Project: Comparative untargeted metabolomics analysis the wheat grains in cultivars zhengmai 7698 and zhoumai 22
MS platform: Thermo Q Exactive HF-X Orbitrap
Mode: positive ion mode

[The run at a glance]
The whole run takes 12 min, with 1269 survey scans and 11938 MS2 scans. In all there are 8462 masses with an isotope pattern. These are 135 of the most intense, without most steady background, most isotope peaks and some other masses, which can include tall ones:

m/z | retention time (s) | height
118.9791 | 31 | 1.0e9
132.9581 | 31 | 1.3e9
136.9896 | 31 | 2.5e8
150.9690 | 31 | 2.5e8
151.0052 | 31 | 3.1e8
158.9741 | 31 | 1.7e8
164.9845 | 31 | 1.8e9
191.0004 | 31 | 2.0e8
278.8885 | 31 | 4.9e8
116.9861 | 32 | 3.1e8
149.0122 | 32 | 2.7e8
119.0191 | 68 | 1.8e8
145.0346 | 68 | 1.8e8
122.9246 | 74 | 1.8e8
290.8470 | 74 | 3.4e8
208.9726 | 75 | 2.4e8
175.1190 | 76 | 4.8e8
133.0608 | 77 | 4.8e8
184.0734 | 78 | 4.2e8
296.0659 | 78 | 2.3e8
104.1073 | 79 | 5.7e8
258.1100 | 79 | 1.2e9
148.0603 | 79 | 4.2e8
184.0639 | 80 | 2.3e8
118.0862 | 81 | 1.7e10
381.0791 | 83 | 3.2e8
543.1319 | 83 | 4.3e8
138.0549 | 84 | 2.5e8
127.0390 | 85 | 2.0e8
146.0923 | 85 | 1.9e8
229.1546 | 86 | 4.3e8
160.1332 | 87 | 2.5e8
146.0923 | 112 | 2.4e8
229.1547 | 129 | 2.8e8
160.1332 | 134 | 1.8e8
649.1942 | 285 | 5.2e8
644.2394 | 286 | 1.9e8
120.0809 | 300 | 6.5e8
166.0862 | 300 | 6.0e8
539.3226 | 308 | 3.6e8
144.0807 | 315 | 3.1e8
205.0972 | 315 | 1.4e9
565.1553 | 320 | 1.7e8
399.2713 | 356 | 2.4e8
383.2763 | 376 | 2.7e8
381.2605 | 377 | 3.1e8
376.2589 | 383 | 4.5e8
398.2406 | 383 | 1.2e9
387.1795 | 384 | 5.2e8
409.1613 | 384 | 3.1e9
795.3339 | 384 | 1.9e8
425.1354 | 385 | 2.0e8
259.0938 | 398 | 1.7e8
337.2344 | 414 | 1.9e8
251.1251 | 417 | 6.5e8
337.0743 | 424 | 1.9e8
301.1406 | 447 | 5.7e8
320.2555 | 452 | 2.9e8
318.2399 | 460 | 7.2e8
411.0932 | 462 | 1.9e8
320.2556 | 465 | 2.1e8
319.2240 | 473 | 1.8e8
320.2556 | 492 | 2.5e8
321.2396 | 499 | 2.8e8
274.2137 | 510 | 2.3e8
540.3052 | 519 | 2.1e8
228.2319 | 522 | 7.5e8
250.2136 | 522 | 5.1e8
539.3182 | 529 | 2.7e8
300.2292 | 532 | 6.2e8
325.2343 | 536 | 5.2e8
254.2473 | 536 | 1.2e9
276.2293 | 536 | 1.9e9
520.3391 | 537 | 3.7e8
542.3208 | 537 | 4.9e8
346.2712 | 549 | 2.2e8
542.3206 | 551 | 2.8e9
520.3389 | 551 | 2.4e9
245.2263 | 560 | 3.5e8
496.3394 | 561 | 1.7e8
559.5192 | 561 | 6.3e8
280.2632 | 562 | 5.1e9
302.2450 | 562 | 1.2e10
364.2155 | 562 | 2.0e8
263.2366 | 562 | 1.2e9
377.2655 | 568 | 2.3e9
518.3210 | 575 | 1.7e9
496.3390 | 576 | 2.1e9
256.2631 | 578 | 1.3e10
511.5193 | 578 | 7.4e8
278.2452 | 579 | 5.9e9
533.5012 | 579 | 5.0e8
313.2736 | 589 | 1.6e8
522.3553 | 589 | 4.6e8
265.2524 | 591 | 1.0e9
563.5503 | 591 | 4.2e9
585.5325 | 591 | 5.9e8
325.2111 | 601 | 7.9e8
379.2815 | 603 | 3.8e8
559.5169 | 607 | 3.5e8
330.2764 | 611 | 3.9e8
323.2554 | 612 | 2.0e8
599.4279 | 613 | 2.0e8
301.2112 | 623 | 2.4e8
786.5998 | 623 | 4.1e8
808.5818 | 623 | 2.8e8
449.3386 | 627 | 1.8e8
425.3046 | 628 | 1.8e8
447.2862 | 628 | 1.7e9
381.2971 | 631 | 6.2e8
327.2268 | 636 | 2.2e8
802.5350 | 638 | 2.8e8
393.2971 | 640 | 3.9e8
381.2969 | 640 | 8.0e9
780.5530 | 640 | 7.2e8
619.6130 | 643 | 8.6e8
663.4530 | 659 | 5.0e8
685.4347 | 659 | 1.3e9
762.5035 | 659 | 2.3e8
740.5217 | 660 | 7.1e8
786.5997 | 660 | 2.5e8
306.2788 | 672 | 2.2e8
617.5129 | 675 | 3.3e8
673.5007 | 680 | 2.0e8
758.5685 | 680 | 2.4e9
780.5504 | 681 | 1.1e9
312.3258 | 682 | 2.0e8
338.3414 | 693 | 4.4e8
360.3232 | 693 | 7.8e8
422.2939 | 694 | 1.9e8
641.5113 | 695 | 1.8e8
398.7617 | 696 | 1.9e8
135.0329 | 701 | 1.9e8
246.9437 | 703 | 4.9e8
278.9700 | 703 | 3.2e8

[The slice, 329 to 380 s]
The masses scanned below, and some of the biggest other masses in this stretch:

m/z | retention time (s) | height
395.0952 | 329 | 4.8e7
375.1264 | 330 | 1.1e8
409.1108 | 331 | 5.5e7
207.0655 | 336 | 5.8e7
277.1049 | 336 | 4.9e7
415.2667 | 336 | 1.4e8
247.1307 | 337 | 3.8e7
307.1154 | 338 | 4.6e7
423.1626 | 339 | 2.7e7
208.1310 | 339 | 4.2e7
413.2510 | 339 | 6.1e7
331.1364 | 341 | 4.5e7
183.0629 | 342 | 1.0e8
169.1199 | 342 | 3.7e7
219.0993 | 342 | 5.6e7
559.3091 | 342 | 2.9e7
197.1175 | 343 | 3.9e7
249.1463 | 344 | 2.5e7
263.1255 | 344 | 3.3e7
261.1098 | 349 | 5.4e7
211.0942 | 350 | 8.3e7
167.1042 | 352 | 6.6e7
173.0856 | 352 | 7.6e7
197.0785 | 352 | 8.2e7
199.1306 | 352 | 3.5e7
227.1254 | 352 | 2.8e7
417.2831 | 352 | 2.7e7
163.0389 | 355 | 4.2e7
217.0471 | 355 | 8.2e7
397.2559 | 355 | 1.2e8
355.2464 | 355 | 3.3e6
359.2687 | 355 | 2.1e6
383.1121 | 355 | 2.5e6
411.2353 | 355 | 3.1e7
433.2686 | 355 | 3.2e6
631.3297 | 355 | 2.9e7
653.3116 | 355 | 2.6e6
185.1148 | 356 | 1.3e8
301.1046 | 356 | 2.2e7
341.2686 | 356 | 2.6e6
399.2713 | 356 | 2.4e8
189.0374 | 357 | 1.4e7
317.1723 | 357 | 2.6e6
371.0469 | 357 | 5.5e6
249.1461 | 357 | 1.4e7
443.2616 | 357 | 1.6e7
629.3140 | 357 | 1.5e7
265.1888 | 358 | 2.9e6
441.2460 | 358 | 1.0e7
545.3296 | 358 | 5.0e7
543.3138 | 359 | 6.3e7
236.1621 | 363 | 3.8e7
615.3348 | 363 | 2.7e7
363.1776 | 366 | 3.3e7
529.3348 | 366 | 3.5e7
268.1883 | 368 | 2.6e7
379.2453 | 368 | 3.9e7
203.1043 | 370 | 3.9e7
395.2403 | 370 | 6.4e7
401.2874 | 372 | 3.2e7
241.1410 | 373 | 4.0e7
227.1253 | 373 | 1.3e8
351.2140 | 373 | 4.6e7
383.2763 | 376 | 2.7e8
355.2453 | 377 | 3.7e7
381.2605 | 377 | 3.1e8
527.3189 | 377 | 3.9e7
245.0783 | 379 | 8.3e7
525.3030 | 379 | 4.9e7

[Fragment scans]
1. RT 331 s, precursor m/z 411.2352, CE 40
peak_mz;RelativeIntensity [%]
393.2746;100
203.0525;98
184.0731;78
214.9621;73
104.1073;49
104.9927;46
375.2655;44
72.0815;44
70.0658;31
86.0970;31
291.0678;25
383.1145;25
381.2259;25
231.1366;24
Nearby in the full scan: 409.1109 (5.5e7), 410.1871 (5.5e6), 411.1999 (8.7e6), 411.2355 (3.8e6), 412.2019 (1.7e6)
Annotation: Fragments with one fitting formula: 104.1073 C5H14NO+, 86.0970 C5H12N+, 72.0815 C4H10N+, 70.0658 C4H8N+. The spectrum may be mixed.

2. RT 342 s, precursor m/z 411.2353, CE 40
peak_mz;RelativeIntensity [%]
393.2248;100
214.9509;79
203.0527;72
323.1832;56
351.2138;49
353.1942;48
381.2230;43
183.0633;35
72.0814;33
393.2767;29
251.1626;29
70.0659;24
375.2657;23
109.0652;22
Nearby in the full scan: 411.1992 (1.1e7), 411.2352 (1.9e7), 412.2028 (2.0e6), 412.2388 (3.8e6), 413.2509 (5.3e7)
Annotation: Precursor loses H2O to 393.2248, C2H4O2 to 351.2138. Fragments with one fitting formula: 109.0652 C7H9O+, 72.0814 C4H10N+, 70.0659 C4H8N+.

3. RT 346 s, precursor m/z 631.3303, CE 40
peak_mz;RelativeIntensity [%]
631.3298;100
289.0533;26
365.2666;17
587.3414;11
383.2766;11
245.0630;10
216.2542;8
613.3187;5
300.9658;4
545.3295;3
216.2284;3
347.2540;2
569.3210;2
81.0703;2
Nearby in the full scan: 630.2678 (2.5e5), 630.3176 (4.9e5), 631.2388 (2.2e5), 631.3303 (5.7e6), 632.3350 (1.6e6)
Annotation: C29H52NaO13+; most likely C29H52O13 as [M+Na]+. No structure assigned. Estimated probability 0.73.
Annotated peaks:
81.0703 C6H9+
245.0630 C8H14NaO7+
289.0533 C9H14NaO9+
365.2666 C20H38NaO4+
383.2766 C20H40NaO5+
545.3295 C26H50NaO10+ loss of C3H2O3
569.3210 C26H49O13+ loss of C3H3Na
587.3414 C28H52NaO11+ loss of CO2
613.3187 C29H50NaO12+ loss of H2O
631.3298 C29H52NaO13+ precursor

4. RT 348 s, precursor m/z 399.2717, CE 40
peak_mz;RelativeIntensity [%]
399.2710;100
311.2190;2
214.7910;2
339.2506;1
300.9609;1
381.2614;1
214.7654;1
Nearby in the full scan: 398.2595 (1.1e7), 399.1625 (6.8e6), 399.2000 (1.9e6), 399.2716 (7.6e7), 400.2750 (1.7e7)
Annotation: C20H40NaO6+; most likely C20H40O6 as [M+Na]+. No structure assigned. Estimated probability 0.92.
Annotated peaks:
311.2190 C16H32NaO4+ loss of C4H8O2
339.2506 C18H36NaO4+ loss of C2H4O2
381.2614 C20H38NaO5+ loss of H2O
399.2710 C20H40NaO6+ precursor

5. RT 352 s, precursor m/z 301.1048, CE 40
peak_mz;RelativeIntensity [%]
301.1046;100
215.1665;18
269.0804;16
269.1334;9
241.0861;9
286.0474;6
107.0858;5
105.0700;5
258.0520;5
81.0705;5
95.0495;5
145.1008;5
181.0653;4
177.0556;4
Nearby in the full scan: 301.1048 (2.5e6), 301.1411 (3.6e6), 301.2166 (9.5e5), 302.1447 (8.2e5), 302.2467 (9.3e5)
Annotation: Tentative composition C15H18NaO5+. A better scan would help confirm this. Estimated probability 0.81. The spectrum may be mixed.
Annotated peaks:
81.0705 C6H9+
95.0495 C6H7O+
105.0700 C8H9+
107.0858 C8H11+
145.1008 C11H13+
177.0556 C10H9O3+
181.0653 C13H9O+
241.0861 C15H13O3+
269.0804 C14H14NaO4+ loss of CH4O
301.1046 C15H18NaO5+ precursor

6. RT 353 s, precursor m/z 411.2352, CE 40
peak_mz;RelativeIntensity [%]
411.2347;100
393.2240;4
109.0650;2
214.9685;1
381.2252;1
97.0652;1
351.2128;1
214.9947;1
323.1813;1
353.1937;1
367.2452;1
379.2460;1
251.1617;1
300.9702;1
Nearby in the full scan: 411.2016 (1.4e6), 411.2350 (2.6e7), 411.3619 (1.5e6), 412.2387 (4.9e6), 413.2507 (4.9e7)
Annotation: C20H36NaO7+; most likely C20H36O7 as [M+Na]+. No structure assigned. Estimated probability 0.80.
Annotated peaks:
97.0652 C6H9O+
109.0650 C7H9O+
251.1617 C13H24NaO3+
353.1937 C17H30NaO6+ loss of C3H6O
367.2452 C19H36NaO5+ loss of CO2
381.2252 C19H34NaO6+ loss of CH2O
393.2240 C20H34NaO6+ loss of H2O
411.2347 C20H36NaO7+ precursor

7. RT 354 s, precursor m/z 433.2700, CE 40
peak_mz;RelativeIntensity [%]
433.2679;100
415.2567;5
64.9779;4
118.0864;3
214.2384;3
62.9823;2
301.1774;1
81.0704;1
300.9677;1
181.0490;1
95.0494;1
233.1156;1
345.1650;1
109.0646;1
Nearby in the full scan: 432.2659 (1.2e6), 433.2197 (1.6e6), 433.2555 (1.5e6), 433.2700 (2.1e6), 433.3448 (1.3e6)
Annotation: Fragments with one fitting formula: 118.0864 C5H12NO2+, 95.0494 C6H7O+, 81.0704 C6H9+. The spectrum may be mixed.

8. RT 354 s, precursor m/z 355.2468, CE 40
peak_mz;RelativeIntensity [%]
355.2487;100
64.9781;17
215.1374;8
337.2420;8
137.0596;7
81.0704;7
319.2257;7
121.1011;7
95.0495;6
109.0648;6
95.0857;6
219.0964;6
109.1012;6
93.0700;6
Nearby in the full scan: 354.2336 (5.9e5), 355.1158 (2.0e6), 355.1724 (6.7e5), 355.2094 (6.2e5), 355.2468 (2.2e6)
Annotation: Tentative composition C20H35O5+. The spectrum may be mixed.

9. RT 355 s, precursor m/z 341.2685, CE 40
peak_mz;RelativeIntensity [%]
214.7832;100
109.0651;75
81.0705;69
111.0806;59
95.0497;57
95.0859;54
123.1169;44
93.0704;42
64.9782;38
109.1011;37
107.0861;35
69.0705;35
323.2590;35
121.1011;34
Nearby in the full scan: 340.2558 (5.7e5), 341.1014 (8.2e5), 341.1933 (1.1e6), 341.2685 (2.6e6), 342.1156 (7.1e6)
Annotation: Composition C20H37O4+; not identified further. Estimated probability 0.90. The spectrum may be mixed.
Annotated peaks:
69.0705 C5H9+
81.0705 C6H9+
93.0704 C7H9+
95.0497 C6H7O+
95.0859 C7H11+
107.0861 C8H11+
109.0651 C7H9O+
109.1011 C8H13+
111.0806 C7H11O+
121.1011 C9H13+
123.1169 C9H15+
323.2590 C20H35O3+ loss of H2O

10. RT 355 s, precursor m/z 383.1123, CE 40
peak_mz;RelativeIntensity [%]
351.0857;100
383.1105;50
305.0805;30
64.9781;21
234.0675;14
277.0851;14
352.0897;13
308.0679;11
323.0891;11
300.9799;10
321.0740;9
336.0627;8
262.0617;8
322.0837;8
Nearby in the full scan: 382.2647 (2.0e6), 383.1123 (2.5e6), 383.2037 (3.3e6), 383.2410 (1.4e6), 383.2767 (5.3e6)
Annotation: Tentative composition C21H19O7+. Estimated probability 0.74. The spectrum may be mixed.
Annotated peaks:
234.0675 C16H10O2+•
305.0805 C19H13O4+ loss of C2H6O3
308.0679 C18H12O5+•
351.0857 C20H15O6+ loss of CH4O
383.1105 C21H19O7+ precursor

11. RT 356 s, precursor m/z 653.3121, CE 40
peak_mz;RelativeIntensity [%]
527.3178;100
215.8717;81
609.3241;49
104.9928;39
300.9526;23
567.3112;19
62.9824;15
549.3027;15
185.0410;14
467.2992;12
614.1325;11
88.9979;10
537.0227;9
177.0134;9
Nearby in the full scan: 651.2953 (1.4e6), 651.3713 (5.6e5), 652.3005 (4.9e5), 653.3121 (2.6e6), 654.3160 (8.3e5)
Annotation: Elutes with scan 3, and the two masses fit one molecule, C29H52O13, as [M+Na]+ there and [M+2Na-H]+ here. Without that clue: Precursor loses CO2 to 609.3241, C3H2O3 to 567.3112.

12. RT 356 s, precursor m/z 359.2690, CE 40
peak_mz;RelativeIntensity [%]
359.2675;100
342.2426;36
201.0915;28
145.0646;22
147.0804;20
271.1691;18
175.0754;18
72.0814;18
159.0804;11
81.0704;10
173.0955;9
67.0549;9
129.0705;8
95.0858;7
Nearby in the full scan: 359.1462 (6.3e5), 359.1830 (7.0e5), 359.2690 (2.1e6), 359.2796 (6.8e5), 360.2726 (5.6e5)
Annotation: Precursor loses NH3 to 342.2426. Ranked ion formulas (unconfirmed): C22H35N2O2+, score 0.95. If right, neutral C22H34N2O2, [M+H]+. If C22H35N2O2+: peaks explained: 342.2426 C22H32NO2+, 271.1691 C18H23O2+, 201.0915 C13H13O2+, 175.0754 C11H11O2+, 159.0804 C11H11O+, 147.0804 C10H11O+, 145.0646 C10H9O+, 129.0705 C10H9+, 95.0858 C7H11+, 81.0704 C6H9+, 72.0814 C4H10N+, 67.0549 C5H7+. The spectrum may be mixed.

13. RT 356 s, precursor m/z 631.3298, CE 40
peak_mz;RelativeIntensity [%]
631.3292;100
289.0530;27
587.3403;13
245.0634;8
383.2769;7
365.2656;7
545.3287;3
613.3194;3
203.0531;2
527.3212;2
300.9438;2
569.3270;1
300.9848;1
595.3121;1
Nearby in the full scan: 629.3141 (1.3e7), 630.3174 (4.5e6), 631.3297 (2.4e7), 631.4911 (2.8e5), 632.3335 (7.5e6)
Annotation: C29H52NaO13+; most likely C29H52O13 as [M+Na]+. No structure assigned. Estimated probability 0.73.
Annotated peaks:
203.0531 C6H12NaO6+
245.0634 C8H14NaO7+
289.0530 C9H14NaO9+
365.2656 C20H38NaO4+
383.2769 C20H40NaO5+
545.3287 C26H50NaO10+ loss of C3H2O3
587.3403 C28H52NaO11+ loss of CO2
613.3194 C29H50NaO12+ loss of H2O
631.3292 C29H52NaO13+ precursor

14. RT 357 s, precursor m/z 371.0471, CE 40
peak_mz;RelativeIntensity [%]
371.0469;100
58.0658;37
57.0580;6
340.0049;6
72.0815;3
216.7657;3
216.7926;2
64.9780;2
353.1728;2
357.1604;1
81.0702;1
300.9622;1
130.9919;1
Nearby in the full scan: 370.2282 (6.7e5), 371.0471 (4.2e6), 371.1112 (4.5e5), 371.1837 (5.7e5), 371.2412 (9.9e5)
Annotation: Precursor loses CH5N to 340.0049. Fragments with one fitting formula: 72.0815 C4H10N+, 58.0658 C3H8N+.

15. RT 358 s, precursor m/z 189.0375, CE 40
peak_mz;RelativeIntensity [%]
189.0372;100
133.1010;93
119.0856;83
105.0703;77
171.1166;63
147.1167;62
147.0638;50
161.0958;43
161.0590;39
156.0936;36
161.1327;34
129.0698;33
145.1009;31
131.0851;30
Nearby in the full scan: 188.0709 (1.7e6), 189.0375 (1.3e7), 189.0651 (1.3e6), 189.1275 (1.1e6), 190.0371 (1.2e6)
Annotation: Fragments with one fitting formula: 129.0698 C10H9+.

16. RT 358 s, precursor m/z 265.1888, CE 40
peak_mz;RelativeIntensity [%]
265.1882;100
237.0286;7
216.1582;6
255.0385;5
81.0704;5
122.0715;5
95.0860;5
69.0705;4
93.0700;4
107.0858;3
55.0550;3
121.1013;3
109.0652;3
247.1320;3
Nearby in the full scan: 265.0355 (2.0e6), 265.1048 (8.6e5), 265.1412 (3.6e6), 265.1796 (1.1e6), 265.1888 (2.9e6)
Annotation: Fragments with one fitting formula: 95.0860 C7H11+, 81.0704 C6H9+, 69.0705 C5H9+, 55.0550 C4H7+. The spectrum may be mixed.

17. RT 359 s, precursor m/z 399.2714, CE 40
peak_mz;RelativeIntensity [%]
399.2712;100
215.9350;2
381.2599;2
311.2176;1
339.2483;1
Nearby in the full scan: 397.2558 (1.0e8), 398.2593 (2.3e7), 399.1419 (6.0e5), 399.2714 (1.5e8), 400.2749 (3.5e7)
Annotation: Tentative composition C20H40NaO6+. A better scan would help confirm this.

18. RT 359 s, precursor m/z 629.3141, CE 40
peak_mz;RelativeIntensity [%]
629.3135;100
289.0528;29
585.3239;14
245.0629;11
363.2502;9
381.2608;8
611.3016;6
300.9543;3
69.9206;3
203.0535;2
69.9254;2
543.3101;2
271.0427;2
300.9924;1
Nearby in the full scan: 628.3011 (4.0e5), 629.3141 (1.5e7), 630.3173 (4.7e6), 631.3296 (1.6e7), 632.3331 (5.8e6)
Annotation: C29H50NaO13+; most likely C29H50O13 as [M+Na]+. No structure assigned. Estimated probability 0.73.
Annotated peaks:
203.0535 C6H12NaO6+
245.0629 C8H14NaO7+
271.0427 C9H12NaO8+
289.0528 C9H14NaO9+
363.2502 C20H36NaO4+
381.2608 C20H38NaO5+
585.3239 C28H50NaO11+ loss of CO2
629.3135 C29H50NaO13+ precursor

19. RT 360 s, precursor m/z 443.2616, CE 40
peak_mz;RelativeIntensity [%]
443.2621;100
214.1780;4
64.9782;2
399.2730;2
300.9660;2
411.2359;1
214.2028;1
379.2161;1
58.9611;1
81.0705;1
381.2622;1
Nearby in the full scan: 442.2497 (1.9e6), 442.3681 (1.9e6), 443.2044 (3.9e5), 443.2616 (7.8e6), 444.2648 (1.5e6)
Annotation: Precursor loses CH4O to 411.2359, CO2 to 399.2730. Fragments with one fitting formula: 81.0705 C6H9+.

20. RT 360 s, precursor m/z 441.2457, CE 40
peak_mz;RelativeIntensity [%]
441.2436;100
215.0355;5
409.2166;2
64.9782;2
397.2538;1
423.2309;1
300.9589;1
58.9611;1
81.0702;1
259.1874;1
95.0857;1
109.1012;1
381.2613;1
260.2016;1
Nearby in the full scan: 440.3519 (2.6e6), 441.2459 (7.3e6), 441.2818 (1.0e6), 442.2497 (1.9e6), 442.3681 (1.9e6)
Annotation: Fragments with one fitting formula: 109.1012 C8H13+, 95.0857 C7H11+, 81.0702 C6H9+.

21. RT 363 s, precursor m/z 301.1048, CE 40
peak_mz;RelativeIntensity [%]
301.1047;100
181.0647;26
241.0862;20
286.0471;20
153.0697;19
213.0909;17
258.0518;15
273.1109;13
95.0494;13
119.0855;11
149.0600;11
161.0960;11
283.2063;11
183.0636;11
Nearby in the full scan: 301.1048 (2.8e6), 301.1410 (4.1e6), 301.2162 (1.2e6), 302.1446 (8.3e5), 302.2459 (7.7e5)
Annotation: Tentative composition C15H18NaO5+. A better scan would help confirm this. Estimated probability 0.81. The spectrum may be mixed.
Annotated peaks:
95.0494 C6H7O+
119.0855 C9H11+
149.0600 C9H9O2+
153.0697 C12H9+
161.0960 C11H13O+
181.0647 C13H9O+
183.0636 C7H12NaO4+
213.0909 C14H13O2+
241.0862 C15H13O3+
258.0518 C12H11NaO5+•
273.1109 C14H18NaO4+ loss of CO
301.1047 C15H18NaO5+ precursor

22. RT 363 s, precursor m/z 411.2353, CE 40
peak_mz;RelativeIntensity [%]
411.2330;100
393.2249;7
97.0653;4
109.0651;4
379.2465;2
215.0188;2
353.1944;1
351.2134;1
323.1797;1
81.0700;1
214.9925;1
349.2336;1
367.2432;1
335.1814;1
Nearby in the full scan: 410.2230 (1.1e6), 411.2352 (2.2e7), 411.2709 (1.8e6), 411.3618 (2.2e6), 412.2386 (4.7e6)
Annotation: Precursor loses H2O to 393.2249. Ranked ion formulas (unconfirmed): C20H36NaO7+, score 0.82; C17H35N2O9+, score 0.18. If right, neutral C20H36O7, [M+Na]+. If C20H36NaO7+: assigned ions: 393.2249 C20H34NaO6+, 353.1944 C17H30NaO6+, 351.2134 C18H32NaO5+, 109.0651 C7H9O+, 97.0653 C6H9O+, 81.0700 C6H9+.

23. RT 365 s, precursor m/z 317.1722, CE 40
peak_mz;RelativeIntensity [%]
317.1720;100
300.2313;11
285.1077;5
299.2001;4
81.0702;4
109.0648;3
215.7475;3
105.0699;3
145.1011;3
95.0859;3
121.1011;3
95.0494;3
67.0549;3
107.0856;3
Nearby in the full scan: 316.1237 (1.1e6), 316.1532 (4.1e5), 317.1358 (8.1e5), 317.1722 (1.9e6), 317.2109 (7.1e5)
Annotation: Tentative composition C17H26NaO4+. A better scan would help confirm this. Estimated probability 0.78. The spectrum may be mixed.
Annotated peaks:
67.0549 C5H7+
81.0702 C6H9+
95.0494 C6H7O+
95.0859 C7H11+
105.0699 C8H9+
107.0856 C8H11+
109.0648 C7H9O+
121.1011 C9H13+
145.1011 C11H13+
317.1720 C17H26NaO4+ precursor

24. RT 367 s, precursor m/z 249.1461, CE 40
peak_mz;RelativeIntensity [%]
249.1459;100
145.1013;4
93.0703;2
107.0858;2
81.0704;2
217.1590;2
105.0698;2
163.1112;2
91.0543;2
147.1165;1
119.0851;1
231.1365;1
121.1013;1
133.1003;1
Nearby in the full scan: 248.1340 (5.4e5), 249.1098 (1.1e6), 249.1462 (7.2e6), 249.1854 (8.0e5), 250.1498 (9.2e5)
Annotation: Precursor loses H2O to 231.1365. Fragments with one fitting formula: 121.1013 C9H13+, 107.0858 C8H11+, 93.0703 C7H9+, 81.0704 C6H9+.

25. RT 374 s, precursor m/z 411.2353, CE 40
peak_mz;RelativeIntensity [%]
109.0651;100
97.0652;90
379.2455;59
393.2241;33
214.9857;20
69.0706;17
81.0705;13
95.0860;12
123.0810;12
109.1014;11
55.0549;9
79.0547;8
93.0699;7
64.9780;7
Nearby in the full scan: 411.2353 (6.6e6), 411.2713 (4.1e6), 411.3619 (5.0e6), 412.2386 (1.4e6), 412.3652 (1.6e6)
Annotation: Tentative composition C20H36NaO7+. Another ion of the same compound would help confirm this. Estimated probability 0.85. The spectrum may be mixed.
Annotated peaks:
55.0549 C4H7+
69.0706 C5H9+
79.0547 C6H7+
81.0705 C6H9+
93.0699 C7H9+
95.0860 C7H11+
97.0652 C6H9O+
109.0651 C7H9O+
109.1014 C8H13+
123.0810 C8H11O+
393.2241 C20H34NaO6+ loss of H2O

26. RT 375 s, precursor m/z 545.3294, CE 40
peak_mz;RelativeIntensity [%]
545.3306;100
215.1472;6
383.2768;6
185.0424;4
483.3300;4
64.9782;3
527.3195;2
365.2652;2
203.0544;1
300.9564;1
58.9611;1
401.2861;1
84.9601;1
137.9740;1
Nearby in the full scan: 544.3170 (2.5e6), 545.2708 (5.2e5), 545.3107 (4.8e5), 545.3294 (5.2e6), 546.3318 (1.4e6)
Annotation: Tentative composition C26H50NaO10+. Another ion of the same compound would help confirm this. Estimated probability 0.66.
Annotated peaks:
185.0424 C6H10NaO5+
383.2768 C20H40NaO5+
483.3300 C25H48NaO7+ loss of CH2O3
527.3195 C26H48NaO9+ loss of H2O
545.3306 C26H50NaO10+ precursor

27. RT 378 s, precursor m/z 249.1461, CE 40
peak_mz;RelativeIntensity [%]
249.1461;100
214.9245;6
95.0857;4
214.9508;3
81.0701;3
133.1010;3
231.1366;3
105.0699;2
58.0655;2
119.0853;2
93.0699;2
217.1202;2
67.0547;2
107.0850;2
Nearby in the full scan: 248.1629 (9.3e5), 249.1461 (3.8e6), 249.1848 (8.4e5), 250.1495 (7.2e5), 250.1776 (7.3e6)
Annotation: Composition C13H22NaO3+; not identified further. Another ion of the same compound would help confirm this. Estimated probability 0.98.
Annotated peaks:
67.0547 C5H7+
81.0701 C6H9+
93.0699 C7H9+
95.0857 C7H11+
105.0699 C8H9+
107.0850 C8H11+
119.0853 C9H11+
133.1010 C10H13+
217.1202 C12H18NaO2+ loss of CH4O
231.1366 C13H20NaO2+ loss of H2O
249.1461 C13H22NaO3+ precursor

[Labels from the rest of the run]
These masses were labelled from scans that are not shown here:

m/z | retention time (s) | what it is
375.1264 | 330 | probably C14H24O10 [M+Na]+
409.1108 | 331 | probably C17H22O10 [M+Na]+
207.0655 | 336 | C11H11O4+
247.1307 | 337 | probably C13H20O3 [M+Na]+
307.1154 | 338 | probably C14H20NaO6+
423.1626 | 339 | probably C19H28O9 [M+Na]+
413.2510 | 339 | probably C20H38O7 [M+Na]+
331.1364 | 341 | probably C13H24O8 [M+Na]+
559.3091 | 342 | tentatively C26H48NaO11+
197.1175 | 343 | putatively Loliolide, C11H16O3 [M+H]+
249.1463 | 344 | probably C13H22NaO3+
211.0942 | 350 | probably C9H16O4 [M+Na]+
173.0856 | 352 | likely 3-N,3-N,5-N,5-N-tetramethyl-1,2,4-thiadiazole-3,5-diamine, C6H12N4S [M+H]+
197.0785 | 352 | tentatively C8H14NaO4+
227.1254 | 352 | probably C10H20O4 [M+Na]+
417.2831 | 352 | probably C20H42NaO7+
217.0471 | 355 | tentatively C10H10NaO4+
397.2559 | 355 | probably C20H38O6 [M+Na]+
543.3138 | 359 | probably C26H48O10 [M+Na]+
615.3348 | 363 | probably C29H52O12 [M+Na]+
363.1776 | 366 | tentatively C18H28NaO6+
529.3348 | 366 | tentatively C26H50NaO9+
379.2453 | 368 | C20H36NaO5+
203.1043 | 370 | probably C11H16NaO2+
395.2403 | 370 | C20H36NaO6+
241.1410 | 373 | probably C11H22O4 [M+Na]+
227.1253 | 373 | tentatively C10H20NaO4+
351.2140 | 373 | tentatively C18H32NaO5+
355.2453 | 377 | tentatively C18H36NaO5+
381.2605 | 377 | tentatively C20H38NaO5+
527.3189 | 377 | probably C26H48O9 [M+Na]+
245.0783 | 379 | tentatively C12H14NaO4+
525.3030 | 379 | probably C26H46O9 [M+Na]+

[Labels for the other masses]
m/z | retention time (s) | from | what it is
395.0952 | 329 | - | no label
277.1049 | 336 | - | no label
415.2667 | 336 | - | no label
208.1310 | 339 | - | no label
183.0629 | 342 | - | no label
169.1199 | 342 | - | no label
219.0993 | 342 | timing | probably [M+Na]+ of the molecule that gives 197.1175 (putatively Loliolide)
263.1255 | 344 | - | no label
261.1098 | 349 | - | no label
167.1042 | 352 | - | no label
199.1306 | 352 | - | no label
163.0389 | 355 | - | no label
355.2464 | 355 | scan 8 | tentatively C20H35O5+ (the spectrum may be mixed)
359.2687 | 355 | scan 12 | no label
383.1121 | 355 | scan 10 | tentatively C21H19O7+ (the spectrum may be mixed)
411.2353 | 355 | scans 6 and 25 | probably C20H36O7 [M+Na]+
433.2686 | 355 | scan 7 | no label
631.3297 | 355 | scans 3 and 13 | probably C29H52O13 [M+Na]+
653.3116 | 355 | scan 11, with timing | probably [M+2Na-H]+ of the molecule that gives 631.3297 (C29H52O13)
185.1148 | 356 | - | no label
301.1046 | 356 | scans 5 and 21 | tentatively C15H18NaO5+ (the spectrum may be mixed)
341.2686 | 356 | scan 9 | C20H37O4+ (the spectrum may be mixed)
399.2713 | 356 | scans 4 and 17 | probably C20H40O6 [M+Na]+
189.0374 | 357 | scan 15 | no label
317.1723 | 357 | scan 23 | tentatively C17H26NaO4+ (the spectrum may be mixed)
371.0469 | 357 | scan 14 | no label
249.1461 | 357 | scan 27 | probably C13H22NaO3+
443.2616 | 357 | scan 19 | no label
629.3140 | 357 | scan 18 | probably C29H50O13 [M+Na]+
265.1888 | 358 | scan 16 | no label
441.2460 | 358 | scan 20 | no label
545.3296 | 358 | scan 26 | tentatively C26H50NaO10+
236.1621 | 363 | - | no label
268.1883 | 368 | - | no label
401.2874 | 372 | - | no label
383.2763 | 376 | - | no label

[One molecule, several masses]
- At 343 s, 2 masses probably come from one molecule, putatively Loliolide (C11H16O3): 197.1175 [M+H]+ and 219.0993 [M+Na]+.
- At 355 s, 2 masses probably come from one molecule, C29H52O13: 631.3297 [M+Na]+ and 653.3116 [M+2Na-H]+.